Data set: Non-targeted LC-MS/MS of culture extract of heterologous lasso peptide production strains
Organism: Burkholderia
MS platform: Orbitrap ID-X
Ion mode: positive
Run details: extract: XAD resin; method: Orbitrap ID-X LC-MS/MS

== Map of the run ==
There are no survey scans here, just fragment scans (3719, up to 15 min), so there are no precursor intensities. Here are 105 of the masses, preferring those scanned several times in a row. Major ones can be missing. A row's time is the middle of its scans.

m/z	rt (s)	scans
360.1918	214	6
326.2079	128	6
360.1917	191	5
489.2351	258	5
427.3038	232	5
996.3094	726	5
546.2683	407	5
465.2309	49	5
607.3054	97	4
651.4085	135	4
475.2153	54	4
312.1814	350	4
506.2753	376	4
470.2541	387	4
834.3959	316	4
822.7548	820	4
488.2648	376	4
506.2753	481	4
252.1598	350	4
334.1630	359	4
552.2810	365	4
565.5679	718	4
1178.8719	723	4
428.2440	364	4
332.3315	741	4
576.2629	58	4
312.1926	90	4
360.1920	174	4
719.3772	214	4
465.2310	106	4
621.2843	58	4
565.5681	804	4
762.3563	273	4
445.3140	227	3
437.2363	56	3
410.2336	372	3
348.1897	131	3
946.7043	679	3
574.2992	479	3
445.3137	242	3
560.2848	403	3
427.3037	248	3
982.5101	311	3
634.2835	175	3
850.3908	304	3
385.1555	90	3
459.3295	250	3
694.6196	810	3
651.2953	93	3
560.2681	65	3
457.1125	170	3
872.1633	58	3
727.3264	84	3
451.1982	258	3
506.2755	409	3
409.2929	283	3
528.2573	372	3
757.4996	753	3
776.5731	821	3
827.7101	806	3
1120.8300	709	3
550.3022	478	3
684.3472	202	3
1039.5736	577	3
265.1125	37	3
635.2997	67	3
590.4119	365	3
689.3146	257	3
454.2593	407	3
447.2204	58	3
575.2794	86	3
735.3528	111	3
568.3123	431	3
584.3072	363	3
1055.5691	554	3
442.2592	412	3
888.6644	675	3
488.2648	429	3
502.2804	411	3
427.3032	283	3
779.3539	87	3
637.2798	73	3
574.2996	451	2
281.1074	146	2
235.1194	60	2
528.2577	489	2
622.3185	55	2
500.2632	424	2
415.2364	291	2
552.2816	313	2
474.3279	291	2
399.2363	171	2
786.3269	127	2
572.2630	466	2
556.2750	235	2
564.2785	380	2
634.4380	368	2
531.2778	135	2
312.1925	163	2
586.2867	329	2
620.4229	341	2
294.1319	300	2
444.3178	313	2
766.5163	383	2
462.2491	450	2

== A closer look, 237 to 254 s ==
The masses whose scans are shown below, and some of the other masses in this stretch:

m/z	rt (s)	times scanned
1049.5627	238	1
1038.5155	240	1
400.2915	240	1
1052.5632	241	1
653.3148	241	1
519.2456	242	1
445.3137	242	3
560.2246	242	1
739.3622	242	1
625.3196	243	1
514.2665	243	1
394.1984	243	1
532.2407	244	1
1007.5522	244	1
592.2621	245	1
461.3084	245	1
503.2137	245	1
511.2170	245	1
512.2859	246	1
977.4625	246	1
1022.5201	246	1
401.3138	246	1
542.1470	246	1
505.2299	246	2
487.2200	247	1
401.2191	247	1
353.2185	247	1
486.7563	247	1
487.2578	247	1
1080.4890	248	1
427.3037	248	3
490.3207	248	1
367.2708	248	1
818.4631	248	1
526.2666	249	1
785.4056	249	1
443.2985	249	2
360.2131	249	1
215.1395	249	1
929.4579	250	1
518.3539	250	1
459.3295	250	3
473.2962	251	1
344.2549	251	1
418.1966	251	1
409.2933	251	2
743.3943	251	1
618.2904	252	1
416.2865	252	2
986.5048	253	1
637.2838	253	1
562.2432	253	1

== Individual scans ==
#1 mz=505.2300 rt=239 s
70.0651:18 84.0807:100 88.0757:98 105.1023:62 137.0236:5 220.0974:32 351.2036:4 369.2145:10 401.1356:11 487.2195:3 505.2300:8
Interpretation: C24H33N4O8+; most likely C24H32N4O8 as [M+H]+. No structure assigned. Confidence 0.98. Likely class: Benzene and substituted derivatives.
Annotated peaks: m/z 70.0651 C4H8N+; m/z 84.0807 C5H10N+; m/z 88.0757 C4H10NO+; m/z 105.1023 C4H13N2O+; m/z 137.0236 C7H5O3+; m/z 220.0974 C12H14NO3+; m/z 369.2145 C17H29N4O5+; m/z 401.1356 C20H21N2O7+; m/z 505.2300 C24H33N4O8+ (precursor)

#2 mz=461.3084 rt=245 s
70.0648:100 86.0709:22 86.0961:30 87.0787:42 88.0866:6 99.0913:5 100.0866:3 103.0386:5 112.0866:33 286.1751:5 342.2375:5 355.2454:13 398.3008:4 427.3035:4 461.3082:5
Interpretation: Ion formula probably C20H41N6O6+. Another ion of the same compound would help confirm this. Confidence 0.78.
Annotated peaks: m/z 70.0648 C4H8N+; m/z 86.0709 C3H8N3+; m/z 86.0961 C5H12N+; m/z 88.0866 C3H10N3+; m/z 99.0913 C5H11N2+; m/z 103.0386 C4H7O3+; m/z 112.0866 C5H10N3+; m/z 355.2454 C16H31N6O3+; m/z 461.3082 C20H41N6O6+ (precursor)

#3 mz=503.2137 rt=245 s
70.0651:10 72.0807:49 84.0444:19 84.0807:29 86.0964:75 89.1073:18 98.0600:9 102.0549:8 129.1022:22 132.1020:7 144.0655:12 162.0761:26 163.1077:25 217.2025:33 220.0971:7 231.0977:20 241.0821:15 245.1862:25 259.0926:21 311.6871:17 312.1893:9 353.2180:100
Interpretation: Small ions: 163.1077 C6H15N2O3+, 144.0655 C6H10NO3+, 132.1020 C6H14NO2+, 129.1022 C6H13N2O+, 102.0549 C4H8NO2+, 98.0600 C5H8NO+, 89.1073 C4H13N2+, 86.0964 C5H12N+, 84.0807 C5H10N+, 84.0444 C4H6NO+, 72.0807 C4H10N+, 70.0651 C4H8N+.

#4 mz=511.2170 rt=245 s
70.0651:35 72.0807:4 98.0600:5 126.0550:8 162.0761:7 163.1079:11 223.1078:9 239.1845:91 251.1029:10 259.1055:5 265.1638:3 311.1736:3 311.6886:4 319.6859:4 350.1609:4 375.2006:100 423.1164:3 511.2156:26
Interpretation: [M+Na]+ of C24H32N4O7; a weak lead is Cepaciachelin, NCCCCNC(=O)C(CCCCNC(=O)c1cccc(O)c1O)NC(=O)c1cccc(O)c1O or something close to it. Confidence 0.51.
Annotated peaks: m/z 70.0651 C4H8N+; m/z 72.0807 C4H10N+; m/z 98.0600 C5H8NO+; m/z 126.0550 C6H8NO2+; m/z 162.0761 C6H12NO4+; m/z 163.1079 C6H15N2O3+; m/z 223.1078 C11H15N2O3+; m/z 239.1845 C10H24N4NaO+; m/z 251.1029 C12H15N2O4+; m/z 259.1055 C12H16N2NaO3+; m/z 375.2006 C17H28N4NaO4+; m/z 511.2156 C24H32N4NaO7+ (precursor)
Chance of each structure for C24H32N4O7 [M+Na]+: Cepaciachelin, NCCCCNC(=O)C(CCCCNC(=O)c1cccc(O)c1O)NC(=O)c1cccc(O)c1O: 0.43; something else: 0.57

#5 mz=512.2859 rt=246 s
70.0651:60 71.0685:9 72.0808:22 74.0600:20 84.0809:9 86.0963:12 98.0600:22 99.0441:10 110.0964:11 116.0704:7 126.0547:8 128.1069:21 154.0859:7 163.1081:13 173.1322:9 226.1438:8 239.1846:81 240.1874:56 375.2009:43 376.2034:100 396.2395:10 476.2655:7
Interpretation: Small ions: 173.1322 C13H17+, 163.1081 C6H15N2O3+, 128.1069 C7H14NO+, 116.0704 C5H10NO2+, 110.0964 C7H12N+, 99.0441 C5H7O2+, 98.0600 C5H8NO+, 86.0963 C5H12N+, 84.0809 C5H10N+, 74.0600 C3H8NO+, 72.0808 C4H10N+, 70.0651 C4H8N+.

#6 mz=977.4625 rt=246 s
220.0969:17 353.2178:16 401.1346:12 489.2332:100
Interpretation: Comes out with scan 4, and together they fit one molecule, C24H32N4O7, as [M+Na]+ there and [2M+H]+ here. [2M+H]+ of C24H32N4O7; a weak lead is Cepaciachelin, NCCCCNC(=O)C(CCCCNC(=O)c1cccc(O)c1O)NC(=O)c1cccc(O)c1O or something close to it. Another ion of the same compound would help confirm this. Confidence 0.50.
Annotated peaks: m/z 220.0969 C12H14NO3+

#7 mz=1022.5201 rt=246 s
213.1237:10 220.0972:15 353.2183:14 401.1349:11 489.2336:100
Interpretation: Ion formula probably C50H72N9O14+. Another ion of the same compound would help confirm this. Confidence 0.57.
Annotated peaks: m/z 213.1237 C10H17N2O3+; m/z 220.0972 C12H14NO3+

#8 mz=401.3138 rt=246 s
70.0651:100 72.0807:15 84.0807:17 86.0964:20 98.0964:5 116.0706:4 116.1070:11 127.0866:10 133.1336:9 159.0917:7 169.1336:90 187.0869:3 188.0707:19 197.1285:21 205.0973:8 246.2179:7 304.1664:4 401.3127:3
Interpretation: C20H41N4O4+; most likely C20H40N4O4 as [M+H]+. No structure assigned. A better scan would help confirm this. Confidence 0.86.
Annotated peaks: m/z 70.0651 C4H8N+; m/z 72.0807 C4H10N+; m/z 84.0807 C5H10N+; m/z 86.0964 C5H12N+; m/z 98.0964 C6H12N+; m/z 116.1070 C6H14NO+; m/z 127.0866 C6H11N2O+; m/z 133.1336 C6H17N2O+; m/z 159.0917 C10H11N2+; m/z 169.1336 C9H17N2O+; m/z 188.0707 C11H10NO2+; m/z 197.1285 C10H17N2O2+; m/z 205.0973 C11H13N2O2+; m/z 246.2179 C12H28N3O2+; m/z 401.3127 C20H41N4O4+ (precursor)

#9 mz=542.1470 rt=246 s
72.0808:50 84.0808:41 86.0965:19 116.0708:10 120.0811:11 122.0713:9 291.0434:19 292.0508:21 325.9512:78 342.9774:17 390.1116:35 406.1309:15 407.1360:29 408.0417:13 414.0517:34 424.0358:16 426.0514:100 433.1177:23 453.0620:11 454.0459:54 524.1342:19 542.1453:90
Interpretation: Losses from the precursor: H2O to 524.1342. Small ions: 122.0713 C6H8N3+, 120.0811 C8H10N+, 116.0708 C5H10NO2+, 86.0965 C5H12N+, 84.0808 C5H10N+, 72.0808 C4H10N+. Candidate ion formulas, none certain: C18H28N3O16+ 0.19.

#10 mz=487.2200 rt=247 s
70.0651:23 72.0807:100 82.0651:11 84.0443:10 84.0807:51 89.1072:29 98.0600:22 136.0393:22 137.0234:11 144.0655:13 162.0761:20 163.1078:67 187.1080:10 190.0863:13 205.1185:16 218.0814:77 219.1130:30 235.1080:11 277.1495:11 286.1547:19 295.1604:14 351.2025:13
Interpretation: C24H31N4O7+; most likely C24H30N4O7 as [M+H]+. No structure assigned. Confidence 0.90. Likely class: Benzene and substituted derivatives.
Annotated peaks: m/z 70.0651 C4H8N+; m/z 72.0807 C4H10N+; m/z 82.0651 C5H8N+; m/z 84.0443 C4H6NO+; m/z 84.0807 C5H10N+; m/z 89.1072 C4H13N2+; m/z 98.0600 C5H8NO+; m/z 136.0393 C7H6NO2+; m/z 137.0234 C7H5O3+; m/z 144.0655 C6H10NO3+; m/z 162.0761 C6H12NO4+; m/z 163.1078 C6H15N2O3+; m/z 187.1080 C8H15N2O3+; m/z 190.0863 C11H12NO2+; m/z 205.1185 C8H17N2O4+; m/z 218.0814 C12H12NO3+; m/z 219.1130 C12H15N2O2+; m/z 235.1080 C12H15N2O3+; m/z 286.1547 C16H20N3O2+; m/z 295.1604 C10H23N4O6+; m/z 351.2025 C17H27N4O4+

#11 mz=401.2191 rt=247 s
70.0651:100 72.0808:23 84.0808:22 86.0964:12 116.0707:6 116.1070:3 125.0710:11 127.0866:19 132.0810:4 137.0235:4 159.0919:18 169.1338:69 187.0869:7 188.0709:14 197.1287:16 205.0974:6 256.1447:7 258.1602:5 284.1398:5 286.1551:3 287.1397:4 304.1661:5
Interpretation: [M+H]+ of C21H28N4O4; a weak lead is CC(C)C(NC(=O)C1CCCN1)C(=O)NC(Cc1c[nH]c2ccccc12)C(=O)O or something close to it. Confidence 0.59.
Annotated peaks: m/z 70.0651 C4H8N+; m/z 72.0808 C4H10N+; m/z 84.0808 C5H10N+; m/z 86.0964 C5H12N+; m/z 116.0707 C5H10NO2+; m/z 125.0710 C6H9N2O+; m/z 127.0866 C6H11N2O+; m/z 159.0919 C10H11N2+; m/z 169.1338 C9H17N2O+; m/z 187.0869 C11H11N2O+; m/z 188.0709 C11H10NO2+; m/z 197.1287 C10H17N2O2+; m/z 205.0974 C11H13N2O2+; m/z 256.1447 C15H18N3O+; m/z 258.1602 C15H20N3O+; m/z 284.1398 C16H18N3O2+; m/z 304.1661 C16H22N3O3+

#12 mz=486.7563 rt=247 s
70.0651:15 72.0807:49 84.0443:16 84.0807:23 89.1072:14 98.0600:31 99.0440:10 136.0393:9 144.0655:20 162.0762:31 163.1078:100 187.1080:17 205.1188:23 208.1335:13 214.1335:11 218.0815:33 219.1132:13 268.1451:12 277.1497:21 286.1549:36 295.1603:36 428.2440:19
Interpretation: Small ions: 163.1078 C6H15N2O3+, 144.0655 C6H10NO3+, 99.0440 C5H7O2+, 98.0600 C5H8NO+, 89.1072 C4H13N2+, 84.0807 C5H10N+, 84.0443 C4H6NO+, 72.0807 C4H10N+, 70.0651 C4H8N+.

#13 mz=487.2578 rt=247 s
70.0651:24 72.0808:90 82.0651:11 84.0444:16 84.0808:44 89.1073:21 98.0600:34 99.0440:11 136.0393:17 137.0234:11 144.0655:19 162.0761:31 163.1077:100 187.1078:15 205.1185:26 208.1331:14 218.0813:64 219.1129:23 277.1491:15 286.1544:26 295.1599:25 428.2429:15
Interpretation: Small ions: 163.1077 C6H15N2O3+, 144.0655 C6H10NO3+, 99.0440 C5H7O2+, 98.0600 C5H8NO+, 89.1073 C4H13N2+, 84.0808 C5H10N+, 84.0444 C4H6NO+, 82.0651 C5H8N+, 72.0808 C4H10N+, 70.0651 C4H8N+.

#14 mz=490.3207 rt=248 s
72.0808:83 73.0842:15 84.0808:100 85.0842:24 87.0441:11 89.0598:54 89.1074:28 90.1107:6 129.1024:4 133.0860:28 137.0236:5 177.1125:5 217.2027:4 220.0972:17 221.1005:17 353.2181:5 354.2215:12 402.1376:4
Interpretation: Ion formula probably C21H48NO11+. A better scan would help confirm this. Confidence 0.58.
Annotated peaks: m/z 87.0441 C4H7O2+; m/z 89.0598 C4H9O2+; m/z 137.0236 C7H5O3+; m/z 177.1125 C8H17O4+; m/z 220.0972 C12H14NO3+

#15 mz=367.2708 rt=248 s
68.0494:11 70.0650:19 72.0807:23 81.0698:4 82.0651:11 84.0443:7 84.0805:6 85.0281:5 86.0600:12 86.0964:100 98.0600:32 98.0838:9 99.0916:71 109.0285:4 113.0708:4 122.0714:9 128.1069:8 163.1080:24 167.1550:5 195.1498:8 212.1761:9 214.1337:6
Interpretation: Ion formula probably C19H35N4O3+. May be an in-source fragment. Confidence 0.87.
Annotated peaks: m/z 68.0494 C4H6N+; m/z 70.0650 C4H8N+; m/z 72.0807 C4H10N+; m/z 81.0698 C6H9+; m/z 82.0651 C5H8N+; m/z 84.0443 C4H6NO+; m/z 84.0805 C5H10N+; m/z 85.0281 C4H5O2+; m/z 86.0600 C4H8NO+; m/z 86.0964 C5H12N+; m/z 98.0600 C5H8NO+; m/z 99.0916 C5H11N2+; m/z 109.0285 C6H5O2+; m/z 113.0708 C5H9N2O+; m/z 122.0714 C6H8N3+; m/z 128.1069 C7H14NO+; m/z 163.1080 C6H15N2O3+; m/z 167.1550 C10H19N2+; m/z 195.1498 C11H19N2O+; m/z 212.1761 C11H22N3O+

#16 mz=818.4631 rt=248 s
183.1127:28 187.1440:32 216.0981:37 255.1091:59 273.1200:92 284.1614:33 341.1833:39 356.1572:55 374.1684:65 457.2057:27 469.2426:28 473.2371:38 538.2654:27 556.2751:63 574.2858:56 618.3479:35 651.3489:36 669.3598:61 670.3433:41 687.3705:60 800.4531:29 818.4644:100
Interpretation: Losses from the precursor: H2O to 800.4531.

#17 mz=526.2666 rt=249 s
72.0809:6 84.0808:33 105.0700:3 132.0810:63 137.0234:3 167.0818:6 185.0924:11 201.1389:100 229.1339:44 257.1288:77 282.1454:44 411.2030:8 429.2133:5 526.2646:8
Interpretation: Small ions: 167.0818 C8H11N2O2+, 132.0810 C9H10N+, 84.0808 C5H10N+, 72.0809 C4H10N+. Candidate ion formulas, none certain: C27H36N5O6+ 0.13.

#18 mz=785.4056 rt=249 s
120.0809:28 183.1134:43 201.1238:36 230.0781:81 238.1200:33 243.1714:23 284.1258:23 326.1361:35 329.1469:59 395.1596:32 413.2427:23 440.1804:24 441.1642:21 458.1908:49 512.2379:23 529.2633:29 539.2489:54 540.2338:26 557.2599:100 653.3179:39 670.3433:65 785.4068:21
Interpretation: Small ions: 120.0809 C8H10N+.

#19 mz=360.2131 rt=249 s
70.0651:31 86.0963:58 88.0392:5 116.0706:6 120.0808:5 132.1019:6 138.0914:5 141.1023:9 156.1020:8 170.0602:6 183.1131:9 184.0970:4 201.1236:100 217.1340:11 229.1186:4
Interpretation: C16H30N3O6+; most likely C16H29N3O6 as [M+H]+. No structure assigned. Confidence 0.96.
Annotated peaks: m/z 70.0651 C4H8N+; m/z 86.0963 C5H12N+; m/z 88.0392 C3H6NO2+; m/z 116.0706 C5H10NO2+; m/z 120.0808 C8H10N+; m/z 132.1019 C6H14NO2+; m/z 138.0914 C8H12NO+; m/z 141.1023 C7H13N2O+; m/z 156.1020 C8H14NO2+; m/z 170.0602 C11H8NO+; m/z 183.1131 C9H15N2O2+; m/z 201.1236 C9H17N2O3+; m/z 217.1340 C13H17N2O+
Chance of each structure for C16H29N3O6 [M+H]+: Ile-Asp-Ile, CCC(C)C(N)C(=O)NC(CC(=O)O)C(=O)NC(C(=O)O)C(C)CC: 0.13; Leu-Asp-Ile, CCC(C)C(NC(=O)C(CC(=O)O)NC(=O)C(N)CC(C)C)C(=O)O: 0.08; Ile-Asp-Leu, CCC(C)C(N)C(=O)NC(CC(=O)O)C(=O)NC(CC(C)C)C(=O)O: 0.06; Leu-Asp-Leu, CC(C)CC(N)C(=O)NC(CC(=O)O)C(=O)NC(CC(C)C)C(=O)O: 0.06; something else: 0.67

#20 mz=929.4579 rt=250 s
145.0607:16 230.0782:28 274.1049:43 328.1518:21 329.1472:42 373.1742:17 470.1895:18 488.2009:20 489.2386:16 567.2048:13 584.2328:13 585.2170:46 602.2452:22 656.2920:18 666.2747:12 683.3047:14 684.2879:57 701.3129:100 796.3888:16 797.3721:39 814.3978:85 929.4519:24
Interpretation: Small ions: 145.0607 C5H9N2O3+.

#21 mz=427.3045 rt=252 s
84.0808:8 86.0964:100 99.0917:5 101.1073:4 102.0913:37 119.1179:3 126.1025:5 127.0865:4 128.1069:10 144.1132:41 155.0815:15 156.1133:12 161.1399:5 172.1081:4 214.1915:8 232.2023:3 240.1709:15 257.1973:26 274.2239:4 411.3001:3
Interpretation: C20H39N6O4+; most likely C20H38N6O4 as [M+H]+. No structure assigned. Confidence 0.97.
Annotated peaks: m/z 84.0808 C5H10N+; m/z 86.0964 C5H12N+; m/z 99.0917 C5H11N2+; m/z 101.1073 C5H13N2+; m/z 102.0913 C5H12NO+; m/z 126.1025 C6H12N3+; m/z 128.1069 C7H14NO+; m/z 144.1132 C6H14N3O+; m/z 155.0815 C7H11N2O2+; m/z 156.1133 C7H14N3O+; m/z 161.1399 C6H17N4O+; m/z 172.1081 C7H14N3O2+; m/z 214.1915 C11H24N3O+; m/z 240.1709 C12H22N3O2+; m/z 257.1973 C12H25N4O2+

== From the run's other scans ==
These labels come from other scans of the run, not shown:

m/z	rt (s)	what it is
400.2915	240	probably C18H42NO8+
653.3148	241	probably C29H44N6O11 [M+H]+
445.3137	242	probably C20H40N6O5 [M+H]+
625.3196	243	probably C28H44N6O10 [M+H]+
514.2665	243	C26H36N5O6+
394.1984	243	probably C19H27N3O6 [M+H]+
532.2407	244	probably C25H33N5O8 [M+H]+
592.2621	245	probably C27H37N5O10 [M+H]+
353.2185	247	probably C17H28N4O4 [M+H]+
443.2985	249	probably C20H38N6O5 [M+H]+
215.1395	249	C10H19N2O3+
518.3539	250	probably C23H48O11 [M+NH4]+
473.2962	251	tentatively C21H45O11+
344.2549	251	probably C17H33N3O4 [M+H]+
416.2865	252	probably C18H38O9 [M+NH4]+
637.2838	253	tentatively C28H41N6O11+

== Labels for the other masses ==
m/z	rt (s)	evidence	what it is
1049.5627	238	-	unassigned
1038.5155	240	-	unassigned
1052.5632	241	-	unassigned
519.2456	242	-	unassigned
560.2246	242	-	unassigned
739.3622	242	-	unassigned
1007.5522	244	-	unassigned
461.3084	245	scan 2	tentatively C20H41N6O6+
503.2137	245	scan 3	unassigned
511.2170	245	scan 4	tentatively Cepaciachelin or an isomer, C24H32N4O7 [M+Na]+
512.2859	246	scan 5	unassigned
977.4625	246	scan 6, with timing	probably [2M+H]+ of the molecule that gives 511.2170 (tentatively Cepaciachelin or an isomer)
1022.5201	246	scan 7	tentatively C50H72N9O14+
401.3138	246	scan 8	probably C20H40N4O4 [M+H]+
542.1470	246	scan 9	unassigned
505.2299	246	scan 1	probably C24H32N4O8 [M+H]+
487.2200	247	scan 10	probably C24H30N4O7 [M+H]+
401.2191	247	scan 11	tentatively CC(C)C(NC(=O)C1CCCN1)C(=O)NC(Cc1c[nH]c2ccccc12)C(=O)O or an isomer, C21H28N4O4 [M+H]+
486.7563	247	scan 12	unassigned
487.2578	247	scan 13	unassigned
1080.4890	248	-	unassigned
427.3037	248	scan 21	probably C20H38N6O4 [M+H]+
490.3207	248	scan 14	tentatively C21H48NO11+
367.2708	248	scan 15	tentatively C19H35N4O3+
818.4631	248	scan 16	unassigned
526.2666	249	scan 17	unassigned
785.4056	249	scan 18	unassigned
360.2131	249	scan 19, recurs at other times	probably C16H29N3O6 [M+H]+ (perhaps background, or a peak's tail)
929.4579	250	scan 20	unassigned
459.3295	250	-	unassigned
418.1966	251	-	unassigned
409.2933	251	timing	probably [M+H-H2O]+ of the molecule that gives 427.3037 (C20H38N6O4)
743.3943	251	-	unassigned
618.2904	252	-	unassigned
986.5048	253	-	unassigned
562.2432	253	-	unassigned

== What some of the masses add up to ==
- At 245 s, 2 masses probably come from one molecule, tentatively Cepaciachelin or an isomer (C24H32N4O7): 511.2170 [M+Na]+ and 977.4625 [2M+H]+.
- At 248 s, 2 masses probably come from one molecule, C20H38N6O4: 427.3037 [M+H]+ and 409.2933 [M+H-H2O]+.